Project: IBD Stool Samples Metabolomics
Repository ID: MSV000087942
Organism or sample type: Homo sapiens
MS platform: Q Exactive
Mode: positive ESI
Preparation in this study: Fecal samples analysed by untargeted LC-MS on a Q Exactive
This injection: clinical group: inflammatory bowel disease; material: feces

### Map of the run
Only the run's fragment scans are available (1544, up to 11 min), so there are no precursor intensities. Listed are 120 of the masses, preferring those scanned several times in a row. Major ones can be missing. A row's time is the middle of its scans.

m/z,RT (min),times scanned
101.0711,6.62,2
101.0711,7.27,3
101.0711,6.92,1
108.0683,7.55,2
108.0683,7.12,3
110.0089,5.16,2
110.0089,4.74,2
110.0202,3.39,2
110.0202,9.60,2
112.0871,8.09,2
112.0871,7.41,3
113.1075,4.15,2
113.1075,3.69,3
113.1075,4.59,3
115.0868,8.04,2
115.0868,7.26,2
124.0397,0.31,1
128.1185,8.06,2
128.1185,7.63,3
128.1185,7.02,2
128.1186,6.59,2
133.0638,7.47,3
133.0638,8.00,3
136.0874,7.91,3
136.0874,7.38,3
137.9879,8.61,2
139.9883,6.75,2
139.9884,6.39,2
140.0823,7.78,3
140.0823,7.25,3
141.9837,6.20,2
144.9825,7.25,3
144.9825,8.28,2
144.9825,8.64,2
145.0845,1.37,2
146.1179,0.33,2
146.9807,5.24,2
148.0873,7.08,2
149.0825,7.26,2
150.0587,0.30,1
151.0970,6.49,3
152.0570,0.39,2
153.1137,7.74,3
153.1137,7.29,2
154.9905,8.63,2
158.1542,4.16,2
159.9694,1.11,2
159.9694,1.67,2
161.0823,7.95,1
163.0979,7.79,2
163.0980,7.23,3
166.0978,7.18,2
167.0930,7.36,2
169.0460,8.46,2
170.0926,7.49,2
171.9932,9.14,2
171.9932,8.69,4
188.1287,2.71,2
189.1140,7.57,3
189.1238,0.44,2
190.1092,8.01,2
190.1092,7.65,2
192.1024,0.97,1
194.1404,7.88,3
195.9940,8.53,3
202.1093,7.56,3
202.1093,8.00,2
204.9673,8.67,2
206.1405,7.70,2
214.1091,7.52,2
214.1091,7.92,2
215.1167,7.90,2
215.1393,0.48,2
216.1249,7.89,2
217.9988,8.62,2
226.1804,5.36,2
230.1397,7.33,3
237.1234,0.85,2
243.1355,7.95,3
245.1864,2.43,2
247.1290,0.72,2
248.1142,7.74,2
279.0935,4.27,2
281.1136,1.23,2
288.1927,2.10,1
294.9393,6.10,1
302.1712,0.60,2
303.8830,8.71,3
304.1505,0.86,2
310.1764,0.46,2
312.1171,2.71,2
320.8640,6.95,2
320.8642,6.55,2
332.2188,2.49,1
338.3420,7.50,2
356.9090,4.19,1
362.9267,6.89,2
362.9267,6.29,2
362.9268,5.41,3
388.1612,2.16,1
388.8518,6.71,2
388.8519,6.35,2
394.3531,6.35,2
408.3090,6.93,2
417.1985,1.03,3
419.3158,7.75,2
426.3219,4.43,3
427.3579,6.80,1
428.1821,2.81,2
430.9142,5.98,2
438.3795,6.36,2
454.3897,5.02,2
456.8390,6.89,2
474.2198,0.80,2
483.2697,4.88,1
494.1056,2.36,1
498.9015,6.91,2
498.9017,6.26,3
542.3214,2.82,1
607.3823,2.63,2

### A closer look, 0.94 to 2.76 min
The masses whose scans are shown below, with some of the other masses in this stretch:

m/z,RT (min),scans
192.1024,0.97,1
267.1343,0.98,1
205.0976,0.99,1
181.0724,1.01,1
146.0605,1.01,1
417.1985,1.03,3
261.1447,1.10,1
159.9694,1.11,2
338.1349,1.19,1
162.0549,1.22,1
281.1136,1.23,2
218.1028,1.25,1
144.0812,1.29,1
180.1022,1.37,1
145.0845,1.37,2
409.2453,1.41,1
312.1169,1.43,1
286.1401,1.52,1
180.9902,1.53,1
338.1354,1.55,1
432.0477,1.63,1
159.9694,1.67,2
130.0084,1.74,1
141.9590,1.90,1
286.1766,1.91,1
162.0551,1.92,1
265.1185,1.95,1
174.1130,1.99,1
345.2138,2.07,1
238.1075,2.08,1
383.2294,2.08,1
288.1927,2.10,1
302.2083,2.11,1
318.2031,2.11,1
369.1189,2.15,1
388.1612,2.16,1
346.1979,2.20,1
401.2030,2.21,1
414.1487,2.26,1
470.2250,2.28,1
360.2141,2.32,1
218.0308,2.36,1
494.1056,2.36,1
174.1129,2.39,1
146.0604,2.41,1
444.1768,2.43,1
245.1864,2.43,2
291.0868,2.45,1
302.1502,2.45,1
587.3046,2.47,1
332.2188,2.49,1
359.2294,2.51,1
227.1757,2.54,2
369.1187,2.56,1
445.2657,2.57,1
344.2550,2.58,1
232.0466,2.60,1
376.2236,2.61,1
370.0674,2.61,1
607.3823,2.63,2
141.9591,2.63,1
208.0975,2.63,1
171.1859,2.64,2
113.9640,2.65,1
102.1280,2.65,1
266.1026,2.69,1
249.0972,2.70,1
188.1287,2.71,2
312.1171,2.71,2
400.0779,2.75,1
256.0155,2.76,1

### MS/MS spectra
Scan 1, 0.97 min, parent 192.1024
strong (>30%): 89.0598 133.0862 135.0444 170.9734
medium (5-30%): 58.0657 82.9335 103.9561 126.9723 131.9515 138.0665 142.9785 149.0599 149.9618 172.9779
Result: Tentative composition C11H14NO2+. Possibly formed in the source.
Annotated peaks:
- 58.0657: C3H8N+
- 135.0444: C8H7O2+ (loss of C3H7N)
- 149.0599: C9H9O2+ (loss of C2H5N)

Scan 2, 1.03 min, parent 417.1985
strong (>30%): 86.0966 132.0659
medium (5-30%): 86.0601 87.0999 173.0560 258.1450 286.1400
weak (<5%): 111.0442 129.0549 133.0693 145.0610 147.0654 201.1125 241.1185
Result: Likely formula C17H28N4O8 ([M+H]+, ion C17H29N4O8+). Likely class: Carboxylic acids and derivatives.
Candidates for C17H28N4O8 [M+H]+, with the chance of each:
- 7% CCC(C)C(NC(=O)C(CC(=O)O)NC(=O)CN)C(=O)N1CC(O)CC1C(=O)O (in silico)
- 7% CC(C)CC(NC(=O)CNC(=O)C(N)CC(=O)O)C(=O)N1CC(O)CC1C(=O)O (in silico)
- 4% CCC(C)C(NC(=O)CNC(=O)C(N)CC(=O)O)C(=O)N1CC(O)CC1C(=O)O (in silico)
- 82% other
Annotated peaks:
- 86.0601: C4H8NO+
- 86.0966: C5H12N+
- 132.0659: C5H10NO3+
- 145.0610: C5H9N2O3+
- 173.0560: C6H9N2O4+
- 258.1450: C11H20N3O4+
- 286.1400: C12H20N3O5+

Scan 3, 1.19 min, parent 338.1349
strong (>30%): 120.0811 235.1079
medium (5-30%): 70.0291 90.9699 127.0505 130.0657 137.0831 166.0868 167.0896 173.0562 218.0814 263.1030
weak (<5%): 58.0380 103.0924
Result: Likely formula C15H19N3O6 ([M+H]+, ion C15H20N3O6+).
Candidates for C15H19N3O6 [M+H]+, with the chance of each:
- 47% Asp-Phe-Gly, NC(CC(=O)O)C(=O)NC(Cc1ccccc1)C(=O)NCC(=O)O
- 3% NC(CC(=O)NC(Cc1ccccc1)C(=O)NCC(=O)O)C(=O)O (in silico)
- 50% other
Annotated peaks:
- 70.0291: C3H4NO+
- 120.0811: C8H10N+
- 127.0505: C5H7N2O2+
- 130.0657: C9H8N+
- 166.0868: C9H12NO2+
- 173.0562: C6H9N2O4+
- 218.0814: C12H12NO3+
- 235.1079: C12H15N2O3+
- 263.1030: C13H15N2O4+ (loss of C2H5NO2)

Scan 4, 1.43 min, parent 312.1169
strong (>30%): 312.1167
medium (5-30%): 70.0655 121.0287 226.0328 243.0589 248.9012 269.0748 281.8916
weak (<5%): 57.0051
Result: Tentatively 6-piperazin-1-ylbenzo[b][1,4]benzothiazepin-2-ol, Oc1ccc2c(c1)Sc1ccccc1C(N1CCNCC1)=N2 (C17H17N3OS, [M+H]+).
Candidates for C17H17N3OS [M+H]+, with the chance of each:
- 61% 6-piperazin-1-ylbenzo[b][1,4]benzothiazepin-2-ol, Oc1ccc2c(c1)Sc1ccccc1C(N1CCNCC1)=N2
- 5% 6-piperazin-1-ylbenzo[b][1,4]benzothiazepin-9-ol, Oc1ccc2c(c1)Sc1ccccc1N=C2N1CCNCC1
- 34% other
Annotated peaks:
- 70.0655: C4H8N+
- 226.0328: C13H8NOS+ (loss of C4H10N2)
- 243.0589: C13H11N2OS+ (loss of C4H7N)
- 269.0748: C15H13N2OS+ (loss of C2H5N)
- 312.1167: C17H18N3OS+ (precursor)

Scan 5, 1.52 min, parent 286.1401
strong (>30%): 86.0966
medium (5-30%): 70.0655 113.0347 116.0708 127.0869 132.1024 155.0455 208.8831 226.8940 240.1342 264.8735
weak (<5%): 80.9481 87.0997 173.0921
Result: Likely formula C12H19N3O5 ([M+H]+, ion C12H20N3O5+). Likely class: Carboxylic acids and derivatives.
Candidates for C12H19N3O5 [M+H]+, with the chance of each:
- 26% CC(C)CC(NC(=O)CCC1NC(=O)NC1=O)C(=O)O
- 74% other
Annotated peaks:
- 70.0655: C4H8N+
- 86.0966: C5H12N+
- 113.0347: C4H5N2O2+
- 116.0708: C5H10NO2+
- 127.0869: C6H11N2O+
- 132.1024: C6H14NO2+
- 155.0455: C6H7N2O3+
- 173.0921: C7H13N2O3+
- 240.1342: C11H18N3O3+ (loss of CH2O2)

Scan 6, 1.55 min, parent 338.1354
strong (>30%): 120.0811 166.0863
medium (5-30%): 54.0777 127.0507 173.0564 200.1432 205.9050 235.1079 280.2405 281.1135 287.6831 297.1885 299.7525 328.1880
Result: Tentatively Gly-Asp-Phe, NCC(=O)NC(CC(=O)O)C(=O)NC(Cc1ccccc1)C(=O)O or a related isomer (C15H19N3O6, [M+H]+).
Annotated peaks:
- 120.0811: C8H10N+
- 127.0507: C5H7N2O2+
- 166.0863: C9H12NO2+
- 173.0564: C6H9N2O4+
- 200.1432: C14H18N+
- 235.1079: C12H15N2O3+
- 281.1135: C13H17N2O5+ (loss of C2H3NO)

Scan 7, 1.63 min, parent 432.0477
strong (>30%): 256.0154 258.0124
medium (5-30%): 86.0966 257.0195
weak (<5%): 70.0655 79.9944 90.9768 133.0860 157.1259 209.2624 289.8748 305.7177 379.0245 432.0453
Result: Tentative composition C15H16Cl2N5O6+.
Candidates, with the chance of each:
- 7% Nc1nnc(-c2cccc(Cl)c2Cl)c(NC2OC(C(=O)O)C(O)C(O)C2O)n1 as [M+H]+
- 4% Nc1nc(N)[n+](C2OC(C(=O)O)C(O)C(O)C2O)nc1-c1cccc(Cl)c1Cl as [M]+
- 89% other
Annotated peaks:
- 86.0966: C5H12N+
- 256.0154: C9H8Cl2N5+
- 432.0453: C15H16Cl2N5O6+ (precursor)

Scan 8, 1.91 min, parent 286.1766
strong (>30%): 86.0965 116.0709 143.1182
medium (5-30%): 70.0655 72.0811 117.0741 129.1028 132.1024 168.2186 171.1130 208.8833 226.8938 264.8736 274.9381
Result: Likely formula C13H23N3O4 ([M+H]+, ion C13H24N3O4+). Likely class: Carboxylic acids and derivatives.
Candidates for C13H23N3O4 [M+H]+, with the chance of each:
- 50% Gly-Ile-Pro, CCC(C)C(NC(=O)CN)C(=O)N1CCCC1C(=O)O
- 7% Gly-Leu-Pro, CC(C)CC(NC(=O)CN)C(=O)N1CCCC1C(=O)O
- 43% other
Annotated peaks:
- 70.0655: C4H8N+
- 72.0811: C4H10N+
- 86.0965: C5H12N+
- 116.0709: C5H10NO2+
- 129.1028: C6H13N2O+
- 132.1024: C6H14NO2+
- 143.1182: C7H15N2O+
- 171.1130: C8H15N2O2+

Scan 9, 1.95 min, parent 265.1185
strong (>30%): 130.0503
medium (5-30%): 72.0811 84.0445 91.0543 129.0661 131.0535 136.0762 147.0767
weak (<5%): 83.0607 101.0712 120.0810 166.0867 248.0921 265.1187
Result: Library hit: Phenylacetylglutamine; C13H16N2O4; [M+H]+; NC(=O)CCC(NC(=O)Cc1ccccc1)C(=O)O. Class: Organic acids and derivatives > Carboxylic acids and derivatives.
Annotated peaks:
- 83.0607: C4H7N2+
- 84.0445: C4H6NO+
- 91.0543: C7H7+ benzyl/tropylium
- 101.0712: C4H9N2O+
- 129.0661: C5H9N2O2+
- 130.0503: C5H8NO3+ (*C(CCC(N)=O)C(=O)O)
- 136.0762: C8H10NO+ (*NC(=O)Cc1ccccc1)
- 147.0767: C5H11N2O3+ (*NC(CCC(N)=O)C(=O)O)
- 248.0921: C13H14NO4+ (loss of NH3)
- 265.1187: C13H17N2O4+ (precursor)

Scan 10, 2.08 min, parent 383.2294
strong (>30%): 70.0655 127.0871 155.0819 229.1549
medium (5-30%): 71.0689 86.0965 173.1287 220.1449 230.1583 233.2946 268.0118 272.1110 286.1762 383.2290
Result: Likely formula C18H30N4O5 ([M+H]+, ion C18H31N4O5+). Likely class: Polypeptides.
Candidates for C18H30N4O5 [M+H]+, with the chance of each:
- 13% CCC(C)C(NC(=O)C1CCCN1C(=O)CNC(=O)C1CCCN1)C(=O)O (in silico)
- 5% CC(C)CC(NC(=O)C1CCCN1C(=O)CNC(=O)C1CCCN1)C(=O)O (in silico)
- 82% other
Annotated peaks:
- 70.0655: C4H8N+
- 86.0965: C5H12N+
- 127.0871: C6H11N2O+
- 155.0819: C7H11N2O2+
- 173.1287: C8H17N2O2+
- 220.1449: C12H18N3O+
- 229.1549: C11H21N2O3+
- 286.1762: C13H24N3O4+ (loss of C5H7NO)
- 383.2290: C18H31N4O5+ (precursor)

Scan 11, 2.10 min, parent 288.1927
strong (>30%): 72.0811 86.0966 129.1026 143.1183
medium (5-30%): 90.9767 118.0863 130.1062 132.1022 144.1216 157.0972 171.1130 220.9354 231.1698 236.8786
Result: Likely formula C13H25N3O4 ([M+H]+, ion C13H26N3O4+). Likely class: Carboxylic acids and derivatives.
Candidates for C13H25N3O4 [M+H]+, with the chance of each:
- 32% Gly-Val-Leu, CC(C)CC(NC(=O)C(NC(=O)CN)C(C)C)C(=O)O
- 7% Gly-Val-Ile, CCC(C)C(NC(=O)C(NC(=O)CN)C(C)C)C(=O)O
- 61% other
Annotated peaks:
- 72.0811: C4H10N+
- 86.0966: C5H12N+
- 118.0863: C5H12NO2+
- 129.1026: C6H13N2O+
- 132.1022: C6H14NO2+
- 143.1183: C7H15N2O+
- 157.0972: C7H13N2O2+
- 171.1130: C8H15N2O2+
- 231.1698: C11H23N2O3+ (loss of C2H3NO)

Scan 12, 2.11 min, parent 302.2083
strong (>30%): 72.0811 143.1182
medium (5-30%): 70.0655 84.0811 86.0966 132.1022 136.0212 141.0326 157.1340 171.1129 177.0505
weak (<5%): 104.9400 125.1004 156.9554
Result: Likely formula C14H27N3O4 ([M+H]+, ion C14H28N3O4+).
Candidates for C14H27N3O4 [M+H]+, with the chance of each:
- 17% Ala-Val-Ile, CCC(C)C(NC(=O)C(NC(=O)C(C)N)C(C)C)C(=O)O
- 12% Ala-Val-Leu, CC(C)CC(NC(=O)C(NC(=O)C(C)N)C(C)C)C(=O)O
- 71% other
Annotated peaks:
- 70.0655: C4H8N+
- 72.0811: C4H10N+
- 84.0811: C5H10N+
- 86.0966: C5H12N+
- 132.1022: C6H14NO2+
- 143.1182: C7H15N2O+
- 157.1340: C8H17N2O+
- 171.1129: C8H15N2O2+

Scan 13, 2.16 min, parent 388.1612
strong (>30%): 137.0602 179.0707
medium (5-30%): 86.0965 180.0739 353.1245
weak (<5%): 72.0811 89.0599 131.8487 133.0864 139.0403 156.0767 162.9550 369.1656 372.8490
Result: Likely formula C17H22O9 ([M+NH4]+, ion C17H26NO9+). Likely class: Organooxygen compounds.
Annotated peaks:
- 89.0599: C4H9O2+
- 137.0602: C8H9O2+
- 179.0707: C10H11O3+
- 353.1245: C17H21O8+ (loss of H2O + NH3)

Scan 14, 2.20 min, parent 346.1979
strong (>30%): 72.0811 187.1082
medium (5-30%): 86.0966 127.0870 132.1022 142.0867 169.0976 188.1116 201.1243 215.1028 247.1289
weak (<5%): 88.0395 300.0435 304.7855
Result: Likely formula C15H27N3O6 ([M+H]+, ion C15H28N3O6+). Likely class: Polypeptides.
Candidates for C15H27N3O6 [M+H]+, with the chance of each:
- 9% Val-Asp-Ile, CCC(C)C(NC(=O)C(CC(=O)O)NC(=O)C(N)C(C)C)C(=O)O
- 7% Val-Asp-Leu, CC(C)CC(NC(=O)C(CC(=O)O)NC(=O)C(N)C(C)C)C(=O)O
- 84% other
Annotated peaks:
- 72.0811: C4H10N+
- 86.0966: C5H12N+
- 127.0870: C6H11N2O+
- 132.1022: C6H14NO2+
- 142.0867: C7H12NO2+
- 169.0976: C8H13N2O2+
- 187.1082: C8H15N2O3+
- 201.1243: C9H17N2O3+
- 215.1028: C9H15N2O4+
- 247.1289: C10H19N2O5+ (loss of C5H9NO)

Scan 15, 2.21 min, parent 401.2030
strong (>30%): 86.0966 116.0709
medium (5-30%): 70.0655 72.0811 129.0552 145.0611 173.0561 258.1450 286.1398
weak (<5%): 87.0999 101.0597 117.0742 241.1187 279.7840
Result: Likely formula C17H28N4O7 ([M+H]+, ion C17H29N4O7+).
Annotated peaks:
- 70.0655: C4H8N+
- 72.0811: C4H10N+
- 86.0966: C5H12N+
- 116.0709: C5H10NO2+
- 129.0552: C6H9O3+
- 145.0611: C5H9N2O3+
- 173.0561: C6H9N2O4+
- 241.1187: C11H17N2O4+
- 258.1450: C11H20N3O4+
- 286.1398: C12H20N3O5+

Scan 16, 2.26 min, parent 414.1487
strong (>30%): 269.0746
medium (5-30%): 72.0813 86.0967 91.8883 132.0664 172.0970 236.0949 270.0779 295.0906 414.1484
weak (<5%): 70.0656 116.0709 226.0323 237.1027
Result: Likely formula C21H23N3O4S ([M+H]+, ion C21H24N3O4S+). Likely class: Benzothiazepines.
Candidates for C21H23N3O4S [M+H]+, with the chance of each:
- 7% O=C(O)COCCN1CCN(C2=Nc3ccc(O)cc3Sc3ccccc32)CC1 (in silico)
- 3% O=C(O)COCCN1CCN(C2=Nc3ccccc3Sc3ccc(O)cc32)CC1 (in silico)
- 3% O=C(O)COCCN1CCN(C2=Nc3cccc(O)c3Sc3ccccc32)CC1 (in silico)
- 87% other
Annotated peaks:
- 70.0656: C4H8N+
- 72.0813: C4H10N+
- 86.0967: C5H12N+
- 116.0709: C5H10NO2+
- 132.0664: C5H10NO3+
- 172.0970: C8H14NO3+
- 237.1027: C15H13N2O+
- 269.0746: C15H13N2OS+
- 295.0906: C17H15N2OS+
- 414.1484: C21H24N3O4S+ (precursor)

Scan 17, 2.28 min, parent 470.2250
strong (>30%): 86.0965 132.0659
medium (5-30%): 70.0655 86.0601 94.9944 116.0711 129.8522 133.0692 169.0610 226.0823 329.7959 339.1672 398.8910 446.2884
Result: Likely formula C20H31N5O8 ([M+H]+, ion C20H32N5O8+).
Candidates for C20H31N5O8 [M+H]+, with the chance of each:
- 14% CC(C)CC(NC(=O)CNC(=O)CNC(=O)C1CCC(=O)N1)C(=O)N1CC(O)CC1C(=O)O (in silico)
- 86% other
Annotated peaks:
- 70.0655: C4H8N+
- 86.0601: C4H8NO+
- 86.0965: C5H12N+
- 116.0711: C5H10NO2+
- 132.0659: C5H10NO3+
- 169.0610: C7H9N2O3+
- 226.0823: C9H12N3O4+
- 339.1672: C15H23N4O5+

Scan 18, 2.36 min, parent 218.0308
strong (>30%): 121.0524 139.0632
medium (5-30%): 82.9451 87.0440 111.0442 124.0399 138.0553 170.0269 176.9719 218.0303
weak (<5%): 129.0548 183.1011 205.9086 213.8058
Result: Ranked ion formulas (unconfirmed): C8H12NO2S2+, score 0.66. Top candidate: [M+H]+ of C8H11NO2S2. Assuming C8H12NO2S2+: assigned ions: 170.0269 C7H8NO2S+, 138.0553 C7H8NO2+, 124.0399 C6H6NO2+, 111.0442 C6H7O2+, 87.0440 C4H7O2+.

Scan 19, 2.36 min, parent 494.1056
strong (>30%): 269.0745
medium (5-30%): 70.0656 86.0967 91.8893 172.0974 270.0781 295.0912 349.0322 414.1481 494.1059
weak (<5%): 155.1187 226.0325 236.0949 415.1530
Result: Likely formula C21H23N3O7S2 ([M+H]+, ion C21H24N3O7S2+).
Annotated peaks:
- 70.0656: C4H8N+
- 86.0967: C5H12N+
- 172.0974: C8H14NO3+
- 269.0745: C15H13N2OS+
- 349.0322: C15H13N2O4S2+
- 414.1481: C21H24N3O4S+ (loss of SO3)
- 494.1059: C21H24N3O7S2+ (precursor)

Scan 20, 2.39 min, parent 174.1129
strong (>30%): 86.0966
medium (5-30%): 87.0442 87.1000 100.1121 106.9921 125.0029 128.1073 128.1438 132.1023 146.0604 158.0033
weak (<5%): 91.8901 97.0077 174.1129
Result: Likely formula C8H15NO3 ([M+H]+, ion C8H16NO3+). Likely class: Carboxylic acids and derivatives.
Candidates for C8H15NO3 [M+H]+, with the chance of each:
- 44% N-acetyl-l-leucine, CC(=O)NC(CC(C)C)C(=O)O
- 7% N-Acetyl-allo-isoleucine, CCC(C)C(NC(C)=O)C(=O)O
- 6% N-acetyl-d-norleucine, CCCCC(NC(C)=O)C(=O)O
- 43% other
Annotated peaks:
- 86.0966: C5H12N+ (loss of C3H4O3)
- 87.0442: C4H7O2+ (loss of C4H9NO)
- 100.1121: C6H14N+ (loss of C2H2O3)
- 128.1073: C7H14NO+ (loss of CH2O2)
- 132.1023: C6H14NO2+ (loss of C2H2O)
- 174.1129: C8H16NO3+ (precursor)

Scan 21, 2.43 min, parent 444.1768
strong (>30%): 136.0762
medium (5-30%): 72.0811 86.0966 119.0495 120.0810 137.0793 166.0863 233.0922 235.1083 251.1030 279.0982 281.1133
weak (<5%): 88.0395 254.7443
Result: Likely Tyr-Asp-Phe, NC(Cc1ccc(O)cc1)C(=O)NC(CC(=O)O)C(=O)NC(Cc1ccccc1)C(=O)O or a close isomer (C22H25N3O7, [M+H]+).
Annotated peaks:
- 72.0811: C4H10N+
- 86.0966: C5H12N+
- 88.0395: C3H6NO2+
- 119.0495: C8H7O+
- 120.0810: C8H10N+
- 136.0762: C8H10NO+
- 166.0863: C9H12NO2+
- 233.0922: C12H13N2O3+
- 235.1083: C12H15N2O3+
- 251.1030: C12H15N2O4+
- 279.0982: C13H15N2O5+
- 281.1133: C13H17N2O5+

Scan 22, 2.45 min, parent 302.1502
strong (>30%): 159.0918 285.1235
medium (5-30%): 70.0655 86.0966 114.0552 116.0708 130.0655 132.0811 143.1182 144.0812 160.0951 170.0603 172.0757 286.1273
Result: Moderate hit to trp-pro, NC(Cc1c[nH]c2ccccc12)C(=O)N1CCCC1C(=O)O; C16H19N3O3 as [M+H]+. The formula is firmer than the structure.
Annotated peaks:
- 132.0811: C9H10N+
- 144.0812: C10H10N+
- 159.0918: C10H11N2+
- 170.0603: C11H8NO+
- 285.1235: C16H17N2O3+ (loss of NH3)

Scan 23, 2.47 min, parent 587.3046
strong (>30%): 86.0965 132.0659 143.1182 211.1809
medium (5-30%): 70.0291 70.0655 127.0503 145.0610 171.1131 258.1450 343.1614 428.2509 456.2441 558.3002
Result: Likely formula C25H42N6O10 ([M+H]+, ion C25H43N6O10+).
Annotated peaks:
- 70.0291: C3H4NO+
- 70.0655: C4H8N+
- 86.0965: C5H12N+
- 127.0503: C5H7N2O2+
- 132.0659: C5H10NO3+
- 143.1182: C7H15N2O+
- 145.0610: C5H9N2O3+
- 171.1131: C8H15N2O2+
- 211.1809: C12H23N2O+
- 258.1450: C11H20N3O4+

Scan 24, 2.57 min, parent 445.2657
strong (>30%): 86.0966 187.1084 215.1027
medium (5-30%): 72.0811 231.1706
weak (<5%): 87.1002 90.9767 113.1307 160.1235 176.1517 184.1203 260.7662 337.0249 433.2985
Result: Likely formula C20H36N4O7 ([M+H]+, ion C20H37N4O7+). Likely class: Polypeptides.
Candidates for C20H36N4O7 [M+H]+, with the chance of each:
- 16% CC(C)CC(NC(=O)C(NC(=O)C(N)CC(=O)O)C(C)C)C(=O)NC(C(=O)O)C(C)C (in silico)
- 3% CCC(C)C(NC(=O)C(NC(=O)C(N)CC(=O)O)C(C)C)C(=O)NC(C(=O)O)C(C)C (in silico)
- 81% other
Annotated peaks:
- 72.0811: C4H10N+
- 86.0966: C5H12N+
- 187.1084: C8H15N2O3+
- 215.1027: C9H15N2O4+
- 231.1706: C11H23N2O3+

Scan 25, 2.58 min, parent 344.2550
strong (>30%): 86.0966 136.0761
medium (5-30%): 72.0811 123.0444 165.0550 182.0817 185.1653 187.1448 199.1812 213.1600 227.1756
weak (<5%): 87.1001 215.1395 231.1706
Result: Tentative composition C17H34N3O4+.
Candidates for C17H33N3O4 [M+H]+, with the chance of each:
- 6% Leu-Ile-Val, CCC(C)C(NC(=O)C(N)CC(C)C)C(=O)NC(C(=O)O)C(C)C
- 5% Ile-Ile-Val, CCC(C)C(N)C(=O)NC(C(=O)NC(C(=O)O)C(C)C)C(C)CC
- 5% Leu-Leu-Val, CC(C)CC(N)C(=O)NC(CC(C)C)C(=O)NC(C(=O)O)C(C)C
- 4% Leu-Val-Ile, CCC(C)C(NC(=O)C(NC(=O)C(N)CC(C)C)C(C)C)C(=O)O
- 3% Ile-Leu-Val, CCC(C)C(N)C(=O)NC(CC(C)C)C(=O)NC(C(=O)O)C(C)C
- 77% other
Annotated peaks:
- 72.0811: C4H10N+
- 86.0966: C5H12N+
- 123.0444: C7H7O2+
- 136.0761: C8H10NO+
- 165.0550: C9H9O3+
- 182.0817: C9H12NO3+
- 185.1653: C10H21N2O+
- 187.1448: C9H19N2O2+
- 199.1812: C11H23N2O+
- 213.1600: C11H21N2O2+
- 215.1395: C10H19N2O3+
- 227.1756: C12H23N2O2+
- 231.1706: C11H23N2O3+

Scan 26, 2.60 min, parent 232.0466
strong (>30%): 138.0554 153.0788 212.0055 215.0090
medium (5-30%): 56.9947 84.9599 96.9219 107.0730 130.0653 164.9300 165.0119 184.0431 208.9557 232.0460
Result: Unknown.

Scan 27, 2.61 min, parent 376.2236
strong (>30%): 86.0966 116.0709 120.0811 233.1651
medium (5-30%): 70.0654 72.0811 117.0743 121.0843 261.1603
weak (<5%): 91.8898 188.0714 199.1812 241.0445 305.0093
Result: Tentatively Leu-Phe-Pro, CC(C)CC(N)C(=O)NC(Cc1ccccc1)C(=O)N1CCCC1C(=O)O or a related isomer (C20H29N3O4, [M+H]+). Likely class: Carboxylic acids and derivatives.
Candidates for C20H29N3O4 [M+H]+, with the chance of each:
- 25% Leu-Phe-Pro, CC(C)CC(N)C(=O)NC(Cc1ccccc1)C(=O)N1CCCC1C(=O)O
- 9% Ile-Phe-Pro, CCC(C)C(N)C(=O)NC(Cc1ccccc1)C(=O)N1CCCC1C(=O)O
- 4% Phe-Leu-Pro, CC(C)CC(NC(=O)C(N)Cc1ccccc1)C(=O)N1CCCC1C(=O)O
- 4% Phe-Ile-Pro, CCC(C)C(NC(=O)C(N)Cc1ccccc1)C(=O)N1CCCC1C(=O)O
- 58% other
Annotated peaks:
- 70.0654: C4H8N+
- 72.0811: C4H10N+
- 86.0966: C5H12N+
- 116.0709: C5H10NO2+
- 120.0811: C8H10N+
- 199.1812: C11H23N2O+
- 233.1651: C14H21N2O+
- 261.1603: C15H21N2O2+

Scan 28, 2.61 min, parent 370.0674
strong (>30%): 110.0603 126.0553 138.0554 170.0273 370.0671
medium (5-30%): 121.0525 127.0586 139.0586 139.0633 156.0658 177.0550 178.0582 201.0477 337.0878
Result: Likely formula C15H13F2N3O4S ([M+H]+, ion C15H14F2N3O4S+). Likely class: Benzimidazoles.
Annotated peaks:
- 110.0603: C6H8NO+
- 126.0553: C6H8NO2+
- 337.0878: C15H13F2N3O4+•
- 370.0671: C15H14F2N3O4S+ (precursor)

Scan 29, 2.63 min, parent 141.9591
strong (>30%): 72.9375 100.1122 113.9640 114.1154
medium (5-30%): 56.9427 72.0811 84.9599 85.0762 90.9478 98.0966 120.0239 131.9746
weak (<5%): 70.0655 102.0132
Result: Reads as inorganic or metal-containing ion.

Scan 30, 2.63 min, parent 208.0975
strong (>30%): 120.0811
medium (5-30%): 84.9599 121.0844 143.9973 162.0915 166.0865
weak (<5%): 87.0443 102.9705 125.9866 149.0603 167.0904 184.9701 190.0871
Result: [M+H]+ of C11H13NO3. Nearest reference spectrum N-acetylphenylalanine, CC(=O)NC(Cc1ccccc1)C(=O)O; the fit is partial, so an isomer is as likely.
Annotated peaks:
- 120.0811: C8H10N+ (loss of C3H4O3)
- 149.0603: C9H9O2+ (loss of C2H5NO)
- 162.0915: C10H12NO+ (loss of CH2O2)
- 166.0865: C9H12NO2+ (loss of C2H2O)

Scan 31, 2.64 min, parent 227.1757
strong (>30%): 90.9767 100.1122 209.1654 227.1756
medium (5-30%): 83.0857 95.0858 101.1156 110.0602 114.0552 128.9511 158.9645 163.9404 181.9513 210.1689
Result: The ion is C12H23N2O2+. This scan alone may not settle the call.
Annotated peaks:
- 83.0857: C6H11+
- 95.0858: C7H11+
- 100.1122: C6H14N+
- 110.0602: C6H8NO+
- 114.0552: C5H8NO2+
- 209.1654: C12H21N2O+ (loss of H2O)
- 227.1756: C12H23N2O2+ (precursor)

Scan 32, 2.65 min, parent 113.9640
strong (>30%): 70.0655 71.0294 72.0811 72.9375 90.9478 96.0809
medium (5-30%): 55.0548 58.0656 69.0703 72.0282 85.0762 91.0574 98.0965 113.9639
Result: No confident match or formula.

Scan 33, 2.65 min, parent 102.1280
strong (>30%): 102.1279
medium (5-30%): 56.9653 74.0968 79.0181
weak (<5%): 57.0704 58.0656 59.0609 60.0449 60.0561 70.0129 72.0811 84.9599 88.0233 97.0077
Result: Tentatively Triethylamine, CCN(CC)CC (C6H15N, [M+H]+).

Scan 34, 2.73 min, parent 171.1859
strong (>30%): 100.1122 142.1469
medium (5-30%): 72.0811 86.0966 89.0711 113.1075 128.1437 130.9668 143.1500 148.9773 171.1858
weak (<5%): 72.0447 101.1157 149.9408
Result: Likely formula C10H22N2 ([M+H]+, ion C10H23N2+).
Candidates for C10H22N2 [M+H]+, with the chance of each:
- 17% N,N,N',N'-tetraethylethene-1,2-diamine, CCN(C=CN(CC)CC)CC
- 83% other
Annotated peaks:
- 72.0811: C4H10N+ (loss of C6H13N)
- 86.0966: C5H12N+ (loss of C5H11N)
- 100.1122: C6H14N+ (loss of C4H9N)
- 113.1075: C6H13N2+ (loss of C4H10)
- 128.1437: C8H18N+ (loss of C2H5N)
- 171.1858: C10H23N2+ (precursor)

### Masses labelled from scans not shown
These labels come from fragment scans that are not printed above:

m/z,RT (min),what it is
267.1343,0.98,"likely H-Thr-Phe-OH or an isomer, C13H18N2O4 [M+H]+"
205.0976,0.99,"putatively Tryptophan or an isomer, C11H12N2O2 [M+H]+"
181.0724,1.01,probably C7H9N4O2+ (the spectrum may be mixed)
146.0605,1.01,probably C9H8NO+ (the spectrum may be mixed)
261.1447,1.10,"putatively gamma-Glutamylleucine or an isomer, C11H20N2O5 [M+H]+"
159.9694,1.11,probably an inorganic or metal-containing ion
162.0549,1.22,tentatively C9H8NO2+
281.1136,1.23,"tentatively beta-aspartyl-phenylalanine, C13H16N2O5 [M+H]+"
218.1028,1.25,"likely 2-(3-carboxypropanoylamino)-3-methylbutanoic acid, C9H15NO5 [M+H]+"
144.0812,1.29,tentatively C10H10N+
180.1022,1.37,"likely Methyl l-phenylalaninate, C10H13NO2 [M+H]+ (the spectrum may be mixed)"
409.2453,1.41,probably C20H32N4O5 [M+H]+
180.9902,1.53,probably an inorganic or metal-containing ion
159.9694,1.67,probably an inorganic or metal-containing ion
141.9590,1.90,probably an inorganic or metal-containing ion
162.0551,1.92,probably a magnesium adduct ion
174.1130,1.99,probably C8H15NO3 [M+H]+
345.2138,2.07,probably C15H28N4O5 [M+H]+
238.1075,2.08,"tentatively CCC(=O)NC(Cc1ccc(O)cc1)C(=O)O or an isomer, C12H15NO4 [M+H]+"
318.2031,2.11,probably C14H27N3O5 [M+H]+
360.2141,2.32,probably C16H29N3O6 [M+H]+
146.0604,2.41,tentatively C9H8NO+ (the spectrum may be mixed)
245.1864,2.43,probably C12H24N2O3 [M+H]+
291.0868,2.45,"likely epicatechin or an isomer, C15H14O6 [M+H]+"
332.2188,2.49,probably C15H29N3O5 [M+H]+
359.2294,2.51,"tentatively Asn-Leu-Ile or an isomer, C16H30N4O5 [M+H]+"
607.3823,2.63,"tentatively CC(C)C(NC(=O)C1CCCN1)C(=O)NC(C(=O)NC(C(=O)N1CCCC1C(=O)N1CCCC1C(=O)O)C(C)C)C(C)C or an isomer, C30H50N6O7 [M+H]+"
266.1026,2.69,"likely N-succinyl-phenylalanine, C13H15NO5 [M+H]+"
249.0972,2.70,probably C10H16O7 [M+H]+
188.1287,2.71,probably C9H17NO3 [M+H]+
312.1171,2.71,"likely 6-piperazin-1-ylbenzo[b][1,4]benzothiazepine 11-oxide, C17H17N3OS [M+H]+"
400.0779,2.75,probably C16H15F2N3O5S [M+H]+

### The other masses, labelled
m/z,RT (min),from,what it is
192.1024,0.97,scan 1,tentatively C11H14NO2+
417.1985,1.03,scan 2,probably C17H28N4O8 [M+H]+
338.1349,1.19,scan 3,probably C15H19N3O6 [M+H]+
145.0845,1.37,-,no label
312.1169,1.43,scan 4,"tentatively 6-piperazin-1-ylbenzo[b][1,4]benzothiazepin-2-ol, C17H17N3OS [M+H]+"
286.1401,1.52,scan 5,probably C12H19N3O5 [M+H]+
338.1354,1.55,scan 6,"tentatively Gly-Asp-Phe or an isomer, C15H19N3O6 [M+H]+"
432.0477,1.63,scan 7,tentatively C15H16Cl2N5O6+
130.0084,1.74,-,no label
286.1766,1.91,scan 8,probably C13H23N3O4 [M+H]+
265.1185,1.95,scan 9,"putatively Phenylacetylglutamine, C13H16N2O4 [M+H]+"
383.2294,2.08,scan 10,probably C18H30N4O5 [M+H]+
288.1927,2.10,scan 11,probably C13H25N3O4 [M+H]+
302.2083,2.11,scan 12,probably C14H27N3O4 [M+H]+
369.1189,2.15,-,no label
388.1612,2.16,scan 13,probably C17H22O9 [M+NH4]+
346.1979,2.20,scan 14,probably C15H27N3O6 [M+H]+
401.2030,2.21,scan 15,probably C17H28N4O7 [M+H]+
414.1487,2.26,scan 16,probably C21H23N3O4S [M+H]+
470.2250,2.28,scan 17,probably C20H31N5O8 [M+H]+
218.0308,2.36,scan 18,no label
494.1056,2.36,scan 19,probably C21H23N3O7S2 [M+H]+
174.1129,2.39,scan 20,probably C8H15NO3 [M+H]+
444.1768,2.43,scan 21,"likely Tyr-Asp-Phe or an isomer, C22H25N3O7 [M+H]+"
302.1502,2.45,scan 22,"tentatively trp-pro or an isomer, C16H19N3O3 [M+H]+"
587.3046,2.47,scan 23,probably C25H42N6O10 [M+H]+
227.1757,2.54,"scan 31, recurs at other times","probably C12H23N2O2+ (perhaps background, or a peak's tail)"
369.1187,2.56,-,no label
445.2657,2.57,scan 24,probably C20H36N4O7 [M+H]+
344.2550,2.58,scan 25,tentatively C17H34N3O4+
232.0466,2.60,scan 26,no label
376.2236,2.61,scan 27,"tentatively Leu-Phe-Pro or an isomer, C20H29N3O4 [M+H]+"
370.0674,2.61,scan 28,probably C15H13F2N3O4S [M+H]+
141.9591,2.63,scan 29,probably an inorganic or metal-containing ion
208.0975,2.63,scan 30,"tentatively N-acetylphenylalanine or an isomer, C11H13NO3 [M+H]+"
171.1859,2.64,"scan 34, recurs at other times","probably C10H22N2 [M+H]+ (perhaps background, or a peak's tail)"
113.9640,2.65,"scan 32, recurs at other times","no label (perhaps background, or a peak's tail)"
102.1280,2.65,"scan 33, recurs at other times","tentatively Triethylamine, C6H15N [M+H]+, usually a lab contaminant (perhaps background, or a peak's tail)"
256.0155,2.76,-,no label